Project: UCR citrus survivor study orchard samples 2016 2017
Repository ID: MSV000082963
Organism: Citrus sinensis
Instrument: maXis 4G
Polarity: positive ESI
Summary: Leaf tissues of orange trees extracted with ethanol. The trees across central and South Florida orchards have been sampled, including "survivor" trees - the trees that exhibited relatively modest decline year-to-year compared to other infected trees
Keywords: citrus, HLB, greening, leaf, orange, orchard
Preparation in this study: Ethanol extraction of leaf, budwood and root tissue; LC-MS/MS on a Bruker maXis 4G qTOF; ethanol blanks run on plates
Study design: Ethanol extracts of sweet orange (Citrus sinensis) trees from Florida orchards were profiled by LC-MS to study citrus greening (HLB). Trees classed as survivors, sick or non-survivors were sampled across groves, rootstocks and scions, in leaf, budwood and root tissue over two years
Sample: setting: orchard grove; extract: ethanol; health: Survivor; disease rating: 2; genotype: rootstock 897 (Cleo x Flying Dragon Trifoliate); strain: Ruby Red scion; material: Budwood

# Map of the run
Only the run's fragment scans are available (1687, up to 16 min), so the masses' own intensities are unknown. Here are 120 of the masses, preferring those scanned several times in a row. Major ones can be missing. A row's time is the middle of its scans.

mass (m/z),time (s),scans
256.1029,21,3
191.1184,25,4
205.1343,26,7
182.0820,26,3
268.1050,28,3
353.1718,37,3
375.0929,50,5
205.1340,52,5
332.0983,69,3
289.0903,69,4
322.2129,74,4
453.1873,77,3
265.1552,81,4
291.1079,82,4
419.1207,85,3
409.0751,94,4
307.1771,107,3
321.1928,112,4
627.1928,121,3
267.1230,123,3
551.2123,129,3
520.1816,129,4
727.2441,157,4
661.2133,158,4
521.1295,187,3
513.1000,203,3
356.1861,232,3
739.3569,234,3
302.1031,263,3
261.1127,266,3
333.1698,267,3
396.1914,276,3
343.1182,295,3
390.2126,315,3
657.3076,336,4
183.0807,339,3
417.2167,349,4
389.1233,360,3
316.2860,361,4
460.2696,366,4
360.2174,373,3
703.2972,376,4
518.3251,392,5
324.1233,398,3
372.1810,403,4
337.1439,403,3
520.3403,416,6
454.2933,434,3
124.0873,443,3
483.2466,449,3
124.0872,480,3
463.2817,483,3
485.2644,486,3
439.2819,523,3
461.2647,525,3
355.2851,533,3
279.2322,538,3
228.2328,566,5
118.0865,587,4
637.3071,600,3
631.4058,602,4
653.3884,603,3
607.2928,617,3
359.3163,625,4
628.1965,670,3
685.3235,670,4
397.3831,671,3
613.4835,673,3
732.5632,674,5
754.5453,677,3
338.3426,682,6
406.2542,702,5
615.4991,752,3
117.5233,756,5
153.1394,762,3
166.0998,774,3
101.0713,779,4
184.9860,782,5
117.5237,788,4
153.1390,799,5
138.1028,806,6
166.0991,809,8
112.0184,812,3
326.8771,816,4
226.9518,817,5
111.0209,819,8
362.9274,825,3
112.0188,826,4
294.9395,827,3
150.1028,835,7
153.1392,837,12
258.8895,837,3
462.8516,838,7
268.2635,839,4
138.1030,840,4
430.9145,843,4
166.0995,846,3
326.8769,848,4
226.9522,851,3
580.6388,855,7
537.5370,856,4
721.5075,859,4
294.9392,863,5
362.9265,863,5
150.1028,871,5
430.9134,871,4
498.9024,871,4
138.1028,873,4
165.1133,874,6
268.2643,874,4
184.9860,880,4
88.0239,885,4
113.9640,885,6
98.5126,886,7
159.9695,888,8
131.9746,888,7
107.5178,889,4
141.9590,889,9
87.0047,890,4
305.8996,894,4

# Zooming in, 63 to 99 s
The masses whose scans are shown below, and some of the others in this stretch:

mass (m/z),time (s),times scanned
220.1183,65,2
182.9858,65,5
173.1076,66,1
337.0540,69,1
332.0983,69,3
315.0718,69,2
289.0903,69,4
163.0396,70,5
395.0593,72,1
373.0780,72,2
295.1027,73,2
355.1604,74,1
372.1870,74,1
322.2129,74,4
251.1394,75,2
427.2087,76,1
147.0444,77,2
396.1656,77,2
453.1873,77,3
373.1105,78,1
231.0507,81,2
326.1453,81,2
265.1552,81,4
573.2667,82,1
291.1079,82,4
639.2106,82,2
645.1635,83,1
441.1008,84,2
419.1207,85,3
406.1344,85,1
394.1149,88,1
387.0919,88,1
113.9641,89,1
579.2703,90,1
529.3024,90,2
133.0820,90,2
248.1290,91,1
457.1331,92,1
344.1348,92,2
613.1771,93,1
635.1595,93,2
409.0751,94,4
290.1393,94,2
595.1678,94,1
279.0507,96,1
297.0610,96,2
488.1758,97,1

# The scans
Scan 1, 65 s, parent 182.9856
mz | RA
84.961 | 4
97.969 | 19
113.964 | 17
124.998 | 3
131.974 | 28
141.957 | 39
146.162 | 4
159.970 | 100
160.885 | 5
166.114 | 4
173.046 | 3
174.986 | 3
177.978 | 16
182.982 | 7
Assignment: Likely inorganic or metal-containing ion. (p = 0.80)

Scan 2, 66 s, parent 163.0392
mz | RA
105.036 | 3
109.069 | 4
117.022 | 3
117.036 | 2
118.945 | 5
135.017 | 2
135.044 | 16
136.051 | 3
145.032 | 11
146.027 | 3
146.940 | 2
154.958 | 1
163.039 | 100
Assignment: Ion C9H7O3+, likely [M+H]+ of C9H6O3; structure open.

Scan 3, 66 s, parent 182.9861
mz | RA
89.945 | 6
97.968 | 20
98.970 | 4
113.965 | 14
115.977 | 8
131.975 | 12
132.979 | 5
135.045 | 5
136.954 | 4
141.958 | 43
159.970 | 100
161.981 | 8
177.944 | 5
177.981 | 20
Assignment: Likely inorganic or metal-containing ion. (p = 0.80)

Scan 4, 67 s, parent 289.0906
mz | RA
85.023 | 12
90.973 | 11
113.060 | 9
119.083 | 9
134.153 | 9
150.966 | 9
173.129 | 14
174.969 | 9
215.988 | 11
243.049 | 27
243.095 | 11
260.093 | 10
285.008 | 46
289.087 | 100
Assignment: Losses from the precursor: C2H6O to 243.049. By mass alone: 113.060 C6H9O2+. No formula scored well. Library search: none.

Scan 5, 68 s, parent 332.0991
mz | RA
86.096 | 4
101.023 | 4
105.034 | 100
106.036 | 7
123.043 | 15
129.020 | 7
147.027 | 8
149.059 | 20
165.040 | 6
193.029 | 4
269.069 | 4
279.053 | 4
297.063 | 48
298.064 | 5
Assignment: Ion C13H18NO9+, likely [M+NH4]+ of C13H14O9; structure open. This scan alone may not settle the call. (p = 0.85).
Fragment ions:
165.040: C5H9O6+
149.059: C9H9O2+
105.034: C7H5O+
Ranked candidates for C13H14O9 [M+NH4]+:
0.28 2-benzoyloxy-3,4,5-trihydroxyhexanedioic acid, O=C(OC(C(=O)O)C(O)C(O)C(O)C(=O)O)c1ccccc1
0.72 not listed

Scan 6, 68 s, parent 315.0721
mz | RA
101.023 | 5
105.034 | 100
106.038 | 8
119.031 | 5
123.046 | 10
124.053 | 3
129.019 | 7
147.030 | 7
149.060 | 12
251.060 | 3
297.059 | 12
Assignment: Comes out with scan 5, and together they fit one molecule, C13H14O9, as [M+NH4]+ there and [M+H]+ here. [M+H]+ of C13H14O9; best candidate, uncertain: 2-benzoyloxy-3,4,5-trihydroxyhexanedioic acid, O=C(OC(C(=O)O)C(O)C(O)C(O)C(=O)O)c1ccccc1. (p = 0.64).
Fragment ions:
149.060: C9H9O2+
147.030: C5H7O5+
129.019: C5H5O4+
105.034: C7H5O+
101.023: C4H5O3+
Ranked candidates for C13H14O9 [M+H]+:
0.64 2-benzoyloxy-3,4,5-trihydroxyhexanedioic acid, O=C(OC(C(=O)O)C(O)C(O)C(O)C(=O)O)c1ccccc1
0.36 not listed

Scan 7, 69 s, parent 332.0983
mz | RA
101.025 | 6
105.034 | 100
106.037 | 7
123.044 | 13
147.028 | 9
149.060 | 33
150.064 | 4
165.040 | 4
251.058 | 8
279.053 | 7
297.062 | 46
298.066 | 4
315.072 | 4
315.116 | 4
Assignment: Elutes with scan 6, and the two masses fit one molecule, C13H14O9, as [M+H]+ there and [M+NH4]+ here. That would make the ion C13H18NO9+.
Fragment ions:
315.072: C13H15O9+ (loss of NH3)
297.062: C13H13O8+ (loss of H2O + NH3)
165.040: C5H9O6+
149.060: C9H9O2+
123.044: C7H7O2+
105.034: C7H5O+
Ranked candidates for C13H14O9 [M+NH4]+:
0.50 2-benzoyloxy-3,4,5-trihydroxyhexanedioic acid, O=C(OC(C(=O)O)C(O)C(O)C(O)C(=O)O)c1ccccc1
0.04 O=C(OC(C(O)C(=O)O)C(O)C(O)C(=O)O)c1ccccc1 (in silico)
0.46 not listed

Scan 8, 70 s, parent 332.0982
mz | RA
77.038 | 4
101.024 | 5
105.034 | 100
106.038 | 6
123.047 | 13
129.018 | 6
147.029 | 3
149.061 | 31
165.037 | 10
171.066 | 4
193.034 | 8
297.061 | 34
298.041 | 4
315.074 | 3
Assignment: Comes out with scan 6, and together they fit one molecule, C13H14O9, as [M+H]+ there and [M+NH4]+ here. That would make the ion C13H18NO9+.
Fragment ions:
297.061: C13H13O8+ (loss of H2O + NH3)
193.034: C6H9O7+
171.066: C8H11O4+
149.061: C9H9O2+
129.018: C5H5O4+
105.034: C7H5O+
101.024: C4H5O3+
Ranked candidates for C13H14O9 [M+NH4]+:
0.50 2-benzoyloxy-3,4,5-trihydroxyhexanedioic acid, O=C(OC(C(=O)O)C(O)C(O)C(O)C(=O)O)c1ccccc1
0.04 O=C(OC(C(O)C(=O)O)C(O)C(O)C(=O)O)c1ccccc1 (in silico)
0.46 not listed

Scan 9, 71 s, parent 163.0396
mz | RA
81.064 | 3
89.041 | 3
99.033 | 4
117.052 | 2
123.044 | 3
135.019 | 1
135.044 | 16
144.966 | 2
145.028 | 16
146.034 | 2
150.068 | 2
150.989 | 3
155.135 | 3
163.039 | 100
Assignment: Ion C9H7O3+, likely [M+H]+ of C9H6O3; structure open. (p = 0.91).
Fragment ions:
163.039: C9H7O3+ (precursor)
145.028: C9H5O2+ (loss of H2O)
135.044: C8H7O2+ (loss of CO)
Ranked candidates for C9H6O3 [M+H]+:
0.09 3-hydroxycumarine, O=c1oc2ccccc2cc1O
0.06 3-(3,4-dioxocyclohexa-1,5-dien-1-yl)prop-2-enal, O=CC=CC1=CC(=O)C(=O)C=C1
0.05 2,3-dihydroindene-1,6,7-trione, O=C1C=CC2=C(C(=O)CC2)C1=O
0.80 not listed

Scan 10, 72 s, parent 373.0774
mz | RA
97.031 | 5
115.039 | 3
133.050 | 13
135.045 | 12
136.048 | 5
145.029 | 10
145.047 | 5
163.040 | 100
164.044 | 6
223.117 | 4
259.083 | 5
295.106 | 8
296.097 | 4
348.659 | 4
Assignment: Formula candidates: C12H19N2NaO8P+, score 0.32. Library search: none.

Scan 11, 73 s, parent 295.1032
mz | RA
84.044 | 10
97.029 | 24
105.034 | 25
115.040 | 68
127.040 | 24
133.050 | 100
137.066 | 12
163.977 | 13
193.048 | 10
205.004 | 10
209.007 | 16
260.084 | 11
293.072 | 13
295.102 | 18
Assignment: Ion C11H19O9+, likely [M+H]+ of C11H18O9; structure open. (p = 0.84).
Fragment ions:
295.102: C11H19O9+ (precursor)
133.050: C5H9O4+
127.040: C6H7O3+
105.034: C7H5O+
97.029: C5H5O2+

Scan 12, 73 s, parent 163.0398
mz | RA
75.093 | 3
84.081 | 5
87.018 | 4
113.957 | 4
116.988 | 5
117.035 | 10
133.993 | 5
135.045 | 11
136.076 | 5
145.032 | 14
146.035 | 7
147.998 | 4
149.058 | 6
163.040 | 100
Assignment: Losses from the precursor: CO to 135.045, CH2O2 to 117.035. By mass alone: 84.081 C5H10N+. Commonly read as 84.081 (lysine or pipecolate immonium), though other structures fit. No formula scored well. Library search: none.

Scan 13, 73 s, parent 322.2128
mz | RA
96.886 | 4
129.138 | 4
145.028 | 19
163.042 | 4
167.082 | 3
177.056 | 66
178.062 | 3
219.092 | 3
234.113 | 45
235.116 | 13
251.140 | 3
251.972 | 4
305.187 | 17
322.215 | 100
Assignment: Ion C17H28N3O3+, likely [M+H]+ of C17H27N3O3; structure open. (p = 0.96).
Fragment ions:
322.215: C17H28N3O3+ (precursor)
305.187: C17H25N2O3+ (loss of NH3)
251.140: C13H19N2O3+ (loss of C4H9N)
234.113: C13H16NO3+ (loss of C4H12N2)
167.082: C8H11N2O2+
145.028: C9H5O2+
129.138: C7H17N2+
Ranked candidates for C17H27N3O3 [M+H]+:
0.18 COc1cc(C=CC(=O)NCCCNCCCCN)ccc1O (in silico)
0.15 COc1cc(C=CC(=O)NCCCCNCCCN)ccc1O
0.67 not listed

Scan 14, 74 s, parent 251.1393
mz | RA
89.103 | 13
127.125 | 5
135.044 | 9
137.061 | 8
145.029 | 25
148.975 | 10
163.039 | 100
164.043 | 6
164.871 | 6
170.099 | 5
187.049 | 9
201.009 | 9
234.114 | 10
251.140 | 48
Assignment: [M+H]+ of C13H18N2O3, probably Caffeoyl putrescin, NCCCCNC(=O)C=Cc1ccc(O)c(O)c1. (p = 0.77).
Fragment ions:
251.140: C13H19N2O3+ (precursor)
163.039: C9H7O3+ caffeoyl acylium
137.061: C8H9O2+ from *C=Cc1ccc(O)c(O)c1
135.044: C8H7O2+ from *C=Cc1ccc(O)c(O)c1
Ranked candidates for C13H18N2O3 [M+H]+:
0.77 Caffeoyl putrescin, NCCCCNC(=O)C=Cc1ccc(O)c(O)c1
0.04 COc1cc(C=CC(=O)NCCCN)ccc1O
0.19 not listed

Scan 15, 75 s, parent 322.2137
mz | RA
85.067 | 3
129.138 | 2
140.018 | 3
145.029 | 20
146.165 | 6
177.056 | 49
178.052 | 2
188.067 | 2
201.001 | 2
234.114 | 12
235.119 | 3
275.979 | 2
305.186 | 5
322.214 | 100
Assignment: Ion C17H28N3O3+, likely [M+H]+ of C17H27N3O3; structure open. (p = 0.92).
Fragment ions:
322.214: C17H28N3O3+ (precursor)
305.186: C17H25N2O3+ (loss of NH3)
234.114: C13H16NO3+ (loss of C4H12N2)
177.056: C10H9O3+
146.165: C7H20N3+
145.029: C9H5O2+
129.138: C7H17N2+
Ranked candidates for C17H27N3O3 [M+H]+:
0.36 COc1cc(C=CC(=O)NCCCCNCCCN)ccc1O
0.13 COc1cc(C=CC(=O)NCCCNCCCCN)ccc1O (in silico)
0.51 not listed

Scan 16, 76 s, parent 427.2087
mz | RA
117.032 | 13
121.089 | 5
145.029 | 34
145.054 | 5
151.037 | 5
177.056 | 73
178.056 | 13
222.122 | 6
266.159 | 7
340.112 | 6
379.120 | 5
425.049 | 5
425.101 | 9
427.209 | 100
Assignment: The ion is C20H31N2O8+. This scan alone may not settle the call.

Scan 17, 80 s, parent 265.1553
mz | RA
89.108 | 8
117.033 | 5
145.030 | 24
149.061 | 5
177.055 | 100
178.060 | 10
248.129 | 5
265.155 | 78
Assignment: Level 2: Feruloylputrescine | C14H20N2O3 | [M+H]+ | COc1cc(C=CC(=O)NCCCCN)ccc1O.
Fragment ions:
265.155: C14H21N2O3+ (precursor)
248.129: C14H18NO3+ (loss of NH3)
177.055: C10H9O3+ feruloyl acylium
149.061: C9H9O2+ from *C=Cc1ccc(O)c(OC)c1
117.033: C8H5O+
89.108: C4H13N2+ from *NCCCCN

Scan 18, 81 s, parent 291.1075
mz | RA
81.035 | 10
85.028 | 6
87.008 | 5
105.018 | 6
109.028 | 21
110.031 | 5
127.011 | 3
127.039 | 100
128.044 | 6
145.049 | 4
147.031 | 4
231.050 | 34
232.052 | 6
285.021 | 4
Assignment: The ion is C12H19O8+. (p = 1.00).
Fragment ions:
231.050: C9H11O7+ (loss of C3H8O)
145.049: C6H9O4+
127.039: C6H7O3+
109.028: C6H5O2+
105.018: C3H5O4+
87.008: C3H3O3+
85.028: C4H5O2+
Ranked candidates for C12H20O9 [M+H-H2O]+:
0.18 CC(C)OC1OC(COC(=O)CC(=O)O)C(O)C(O)C1O (in silico)
0.82 not listed

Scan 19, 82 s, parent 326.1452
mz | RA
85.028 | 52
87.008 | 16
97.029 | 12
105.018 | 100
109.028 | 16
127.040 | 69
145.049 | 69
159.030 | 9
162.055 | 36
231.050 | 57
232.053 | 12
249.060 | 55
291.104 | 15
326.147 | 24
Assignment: The ion is C12H24NO9+. (p = 0.99). Likely class: Organooxygen compounds.
Fragment ions:
326.147: C12H24NO9+ (precursor)
249.060: C9H13O8+
231.050: C9H11O7+
162.055: C9H8NO2+
145.049: C6H9O4+
127.040: C6H7O3+
109.028: C6H5O2+
105.018: C3H5O4+
97.029: C5H5O2+
87.008: C3H3O3+
85.028: C4H5O2+

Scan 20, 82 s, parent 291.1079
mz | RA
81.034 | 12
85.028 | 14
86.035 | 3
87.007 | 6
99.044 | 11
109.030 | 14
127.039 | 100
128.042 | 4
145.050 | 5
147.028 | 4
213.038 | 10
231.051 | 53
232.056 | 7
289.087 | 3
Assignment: The ion is C12H19O8+. (p = 1.00). Likely class: Organooxygen compounds.
Fragment ions:
145.050: C6H9O4+
127.039: C6H7O3+
99.044: C5H7O2+
87.007: C3H3O3+
85.028: C4H5O2+
81.034: C5H5O+
Ranked candidates for C12H20O9 [M+H-H2O]+:
0.18 CC(C)OC1OC(COC(=O)CC(=O)O)C(O)C(O)C1O (in silico)
0.82 not listed

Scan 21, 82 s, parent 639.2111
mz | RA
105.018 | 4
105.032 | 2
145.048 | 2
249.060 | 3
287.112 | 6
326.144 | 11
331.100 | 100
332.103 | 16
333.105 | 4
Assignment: Ion C24H40NaO18+, likely [2M+Na]+ of C12H20O9; structure open. This ion alone may not settle the call. (p = 0.92).
Fragment ions:
331.100: C12H20NaO9+
287.112: C13H19O7+
105.018: C3H5O4+

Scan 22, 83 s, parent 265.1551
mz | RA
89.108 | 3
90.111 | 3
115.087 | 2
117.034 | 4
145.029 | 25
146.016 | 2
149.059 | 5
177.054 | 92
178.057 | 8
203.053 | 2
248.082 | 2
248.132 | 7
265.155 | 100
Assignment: [M+H]+ of Feruloylputrescine (C14H20N2O3); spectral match. COc1cc(C=CC(=O)NCCCCN)ccc1O.
Fragment ions:
265.155: C14H21N2O3+ (precursor)
177.054: C10H9O3+ feruloyl acylium
145.029: C9H5O2+
117.034: C8H5O+
115.087: C5H11N2O+ from *C(=O)NCCCCN
89.108: C4H13N2+ from *NCCCCN

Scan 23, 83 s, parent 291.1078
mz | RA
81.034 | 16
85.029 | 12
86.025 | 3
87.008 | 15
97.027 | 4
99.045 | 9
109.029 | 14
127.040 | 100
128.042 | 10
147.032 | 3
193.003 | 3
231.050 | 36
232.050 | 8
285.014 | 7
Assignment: Elutes with scan 21, and the two masses fit one molecule, C12H20O9, as [2M+Na]+ there and [M+H-H2O]+ here. The ion is then C12H19O8+.
Fragment ions:
231.050: C9H11O7+ (loss of C3H8O)
127.040: C6H7O3+
109.029: C6H5O2+
99.045: C5H7O2+
87.008: C3H3O3+
85.029: C4H5O2+
81.034: C5H5O+
Ranked candidates for C12H20O9 [M+H-H2O]+:
0.18 CC(C)OC1OC(COC(=O)CC(=O)O)C(O)C(O)C1O (in silico)
0.82 not listed

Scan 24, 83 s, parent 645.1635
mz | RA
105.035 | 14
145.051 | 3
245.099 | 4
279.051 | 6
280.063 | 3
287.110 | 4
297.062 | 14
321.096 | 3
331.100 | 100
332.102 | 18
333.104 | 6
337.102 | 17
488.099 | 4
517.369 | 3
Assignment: Tentative composition C25H34NaO18+. This scan alone may not settle the call. (p = 0.69).
Fragment ions:
331.100: C12H20NaO9+
297.062: C13H13O8+
279.051: C13H11O7+
245.099: C9H18NaO6+
105.035: C7H5O+

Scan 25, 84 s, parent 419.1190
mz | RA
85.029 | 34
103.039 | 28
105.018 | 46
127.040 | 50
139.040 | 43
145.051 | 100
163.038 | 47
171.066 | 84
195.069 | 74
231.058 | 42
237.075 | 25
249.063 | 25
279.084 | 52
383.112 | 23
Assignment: Tentative composition C17H23O12+. This scan alone may not settle the call.

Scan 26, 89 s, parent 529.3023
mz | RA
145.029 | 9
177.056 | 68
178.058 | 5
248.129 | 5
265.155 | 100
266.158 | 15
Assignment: The ion is C28H41N4O6+. (p = 0.99). Likely class: Cinnamic acids and derivatives.
Fragment ions:
265.155: C14H21N2O3+
248.129: C14H18NO3+
177.056: C10H9O3+
145.029: C9H5O2+

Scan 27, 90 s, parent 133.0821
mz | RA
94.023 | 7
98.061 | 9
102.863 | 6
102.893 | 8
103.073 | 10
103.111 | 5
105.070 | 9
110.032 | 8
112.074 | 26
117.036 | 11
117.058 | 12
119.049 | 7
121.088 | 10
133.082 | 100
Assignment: No formula scored well. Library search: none.

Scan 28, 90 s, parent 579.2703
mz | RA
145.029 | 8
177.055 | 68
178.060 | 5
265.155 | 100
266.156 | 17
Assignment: Tentative composition C32H39N2O8+. This ion alone may not settle the call. (p = 0.74).
Fragment ions:
265.155: C14H21N2O3+
177.055: C10H9O3+
145.029: C9H5O2+

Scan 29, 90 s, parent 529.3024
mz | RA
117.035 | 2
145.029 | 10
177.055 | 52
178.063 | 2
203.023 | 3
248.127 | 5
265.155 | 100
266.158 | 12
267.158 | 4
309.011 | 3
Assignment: The ion is C28H41N4O6+. (p = 0.99). Likely class: Cinnamic acids and derivatives.
Fragment ions:
265.155: C14H21N2O3+
177.055: C10H9O3+
145.029: C9H5O2+

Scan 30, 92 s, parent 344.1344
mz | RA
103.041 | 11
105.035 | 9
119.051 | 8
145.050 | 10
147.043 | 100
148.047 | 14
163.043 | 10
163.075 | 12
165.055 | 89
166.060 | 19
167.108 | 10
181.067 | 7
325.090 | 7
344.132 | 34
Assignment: The ion is C15H22NO8+. This scan alone may not settle the call.

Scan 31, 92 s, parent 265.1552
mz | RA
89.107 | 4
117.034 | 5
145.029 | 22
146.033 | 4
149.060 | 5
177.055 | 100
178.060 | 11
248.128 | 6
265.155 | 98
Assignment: [M+H]+, C14H20N2O3, COc1cc(C=CC(=O)NCCCCN)ccc1O, Feruloylputrescine [level 2]. (Phenylpropanoids and polyketides / Cinnamic acids and derivatives).
Fragment ions:
265.155: C14H21N2O3+ (precursor)
248.128: C14H18NO3+ (loss of NH3)
177.055: C10H9O3+ feruloyl acylium
149.060: C9H9O2+ from *C=Cc1ccc(O)c(OC)c1
145.029: C9H5O2+
117.034: C8H5O+
89.107: C4H13N2+ from *NCCCCN

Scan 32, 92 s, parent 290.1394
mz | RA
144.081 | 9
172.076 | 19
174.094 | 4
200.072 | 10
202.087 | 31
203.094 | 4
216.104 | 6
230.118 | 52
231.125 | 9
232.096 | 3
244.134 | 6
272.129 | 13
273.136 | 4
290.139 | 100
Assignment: Level 3: related to the [M+H]+ ion of Dubinidine, COc1c2c(nc3ccccc13)OC(C(C)(O)CO)C2, with +CH2 (+14.0157 Da). Formula C16H19NO4, [M+H]+. The formula is firmer than the structure.
Fragment ions:
290.139: C16H20NO4+ (precursor)
272.129: C16H18NO3+ (loss of H2O)
244.134: C15H18NO2+ (loss of CH2O2)
232.096: C13H14NO3+ (loss of C3H6O)
231.125: C14H17NO2+•
230.118: C14H16NO2+ (loss of C2H4O2)
202.087: C12H12NO2+ (loss of C4H8O2)
200.072: C12H10NO2+ (loss of C4H10O2)
172.076: C11H10NO+
144.081: C10H10N+

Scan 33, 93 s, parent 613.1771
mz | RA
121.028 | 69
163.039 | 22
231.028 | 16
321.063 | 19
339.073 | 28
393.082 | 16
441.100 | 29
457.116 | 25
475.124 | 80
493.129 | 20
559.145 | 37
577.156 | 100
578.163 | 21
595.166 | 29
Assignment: Ion C27H33O16+, likely [M+H]+ of C27H32O16; structure open. (p = 0.97).
Fragment ions:
595.166: C27H31O15+ (loss of H2O)
578.163: C27H30O14+•
577.156: C27H29O14+ (loss of 2 H2O)
559.145: C27H27O13+ (loss of 3 H2O)
475.124: C23H23O11+
393.082: C18H17O10+
163.039: C9H7O3+
121.028: C7H5O2+
Ranked candidates for C27H32O16 [M+H]+:
0.15 O=C(CC(=O)c1c(O)c(C2OC(CO)C(O)C(O)C2O)c(O)c(C2OC(CO)C(O)C(O)C2O)c1O)c1ccc(O)cc1
0.10 O=C1CC(O)(c2ccc(O)cc2)Oc2c1c(O)c(C1OC(CO)C(O)C(O)C1O)c(O)c2C1OC(CO)C(O)C(O)C1O
0.75 not listed

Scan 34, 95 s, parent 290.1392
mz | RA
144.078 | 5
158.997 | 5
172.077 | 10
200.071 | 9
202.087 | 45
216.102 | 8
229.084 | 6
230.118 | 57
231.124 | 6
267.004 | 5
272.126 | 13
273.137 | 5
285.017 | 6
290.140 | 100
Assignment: Ion C16H20NO4+, likely [M+H]+ of C16H19NO4; structure open. (p = 0.94). Likely class: Quinolines and derivatives.
Fragment ions:
290.140: C16H20NO4+ (precursor)
230.118: C14H16NO2+ (loss of C2H4O2)
216.102: C13H14NO2+ (loss of C3H6O2)
202.087: C12H12NO2+ (loss of C4H8O2)
200.071: C12H10NO2+ (loss of C4H10O2)
172.077: C11H10NO+

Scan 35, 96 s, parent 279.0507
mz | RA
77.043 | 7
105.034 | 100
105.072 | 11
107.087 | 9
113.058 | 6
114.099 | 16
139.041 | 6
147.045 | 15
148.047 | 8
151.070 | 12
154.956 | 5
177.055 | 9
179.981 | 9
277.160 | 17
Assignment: Tentative composition C13H11O7+. This scan alone may not settle the call. (p = 0.80).
Fragment ions:
177.055: C10H9O3+
105.034: C7H5O+

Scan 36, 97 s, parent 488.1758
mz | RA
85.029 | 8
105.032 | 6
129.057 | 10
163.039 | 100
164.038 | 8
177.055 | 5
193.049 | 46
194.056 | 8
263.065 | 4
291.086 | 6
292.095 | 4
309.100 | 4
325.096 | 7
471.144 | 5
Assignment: Ion C21H30NO12+, likely [M+NH4]+ of C21H26O12; structure open. (p = 0.90).
Fragment ions:
291.086: C15H15O6+
193.049: C10H9O4+
177.055: C10H9O3+
163.039: C9H7O3+
85.029: C4H5O2+
Ranked candidates for C21H26O12 [M+NH4]+:
0.16 CC1OC(OCC2OC(Oc3ccc4ccc(=O)oc4c3)C(O)C(O)C2O)C(O)C(O)C1O
0.04 CC1OC(OC2C(Oc3ccc4ccc(=O)oc4c3)OC(CO)C(O)C2O)C(O)C(O)C1O
0.80 not listed

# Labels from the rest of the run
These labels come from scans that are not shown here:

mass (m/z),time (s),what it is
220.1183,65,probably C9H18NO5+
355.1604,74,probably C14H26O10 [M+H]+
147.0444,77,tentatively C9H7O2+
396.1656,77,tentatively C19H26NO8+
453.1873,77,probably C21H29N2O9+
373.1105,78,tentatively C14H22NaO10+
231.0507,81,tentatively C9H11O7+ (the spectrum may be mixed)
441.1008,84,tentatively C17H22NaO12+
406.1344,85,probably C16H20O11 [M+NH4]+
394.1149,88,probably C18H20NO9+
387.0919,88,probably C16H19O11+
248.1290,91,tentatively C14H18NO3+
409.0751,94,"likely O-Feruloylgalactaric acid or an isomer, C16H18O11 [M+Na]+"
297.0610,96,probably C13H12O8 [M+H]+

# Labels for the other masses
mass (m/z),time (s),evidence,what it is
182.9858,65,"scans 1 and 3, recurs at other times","probably an inorganic or metal-containing ion (perhaps background, or a peak's tail)"
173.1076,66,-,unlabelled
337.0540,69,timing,probably [M+Na]+ of the molecule that gives 315.0718 (C13H14O9)
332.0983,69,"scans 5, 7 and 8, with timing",probably [M+NH4]+ of the molecule that gives 315.0718 (C13H14O9)
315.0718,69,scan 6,"tentatively 2-benzoyloxy-3,4,5-trihydroxyhexanedioic acid, C13H14O9 [M+H]+"
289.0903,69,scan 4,unlabelled
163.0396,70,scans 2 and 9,probably C9H6O3 [M+H]+
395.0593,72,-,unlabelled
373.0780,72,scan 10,unlabelled
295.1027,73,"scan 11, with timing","probably C11H18O9 [M+H]+, though it may just be [M+2Na-H]+ of the molecule that gives 251.1394 (likely Caffeoyl putrescin)"
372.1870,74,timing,probably [M+NH4]+ of the molecule that gives 355.1604 (C14H26O10)
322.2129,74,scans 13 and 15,probably C17H27N3O3 [M+H]+
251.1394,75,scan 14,"likely Caffeoyl putrescin, C13H18N2O3 [M+H]+"
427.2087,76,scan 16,probably C20H31N2O8+
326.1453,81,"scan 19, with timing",probably [M+NH4]+ of the molecule that gives 639.2106 (C12H20O9)
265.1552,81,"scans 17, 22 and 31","putatively Feruloylputrescine, C14H20N2O3 [M+H]+"
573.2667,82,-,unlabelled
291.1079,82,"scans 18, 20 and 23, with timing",probably [M+H-H2O]+ of the molecule that gives 639.2106 (C12H20O9)
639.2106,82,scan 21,probably C12H20O9 [2M+Na]+
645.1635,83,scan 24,tentatively C25H34NaO18+
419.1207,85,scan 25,tentatively C17H23O12+
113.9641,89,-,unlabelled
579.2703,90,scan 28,tentatively C32H39N2O8+
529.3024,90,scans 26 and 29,C28H41N4O6+
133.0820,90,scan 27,unlabelled
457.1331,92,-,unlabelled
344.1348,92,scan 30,probably C15H22NO8+
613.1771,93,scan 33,probably C27H32O16 [M+H]+
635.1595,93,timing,probably [M+Na]+ of the molecule that gives 613.1771 (C27H32O16)
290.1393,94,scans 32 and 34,probably C16H19NO4 [M+H]+
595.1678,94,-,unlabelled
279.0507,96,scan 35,tentatively C13H11O7+
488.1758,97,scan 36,probably C21H26O12 [M+NH4]+

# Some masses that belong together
- At 69 s, 3 masses probably come from one molecule, tentatively 2-benzoyloxy-3,4,5-trihydroxyhexanedioic acid (C13H14O9): 315.0718 [M+H]+, 337.0540 [M+Na]+ and 332.0983 [M+NH4]+.
- At 74 s, 2 masses probably come from one molecule, C14H26O10: 355.1604 [M+H]+ and 372.1870 [M+NH4]+.
- At 82 s, 3 masses probably come from one molecule, C12H20O9: 639.2106 [2M+Na]+, 326.1453 [M+NH4]+ and 291.1079 [M+H-H2O]+.
- At 93 s, 2 masses probably come from one molecule, C27H32O16: 613.1771 [M+H]+ and 635.1595 [M+Na]+.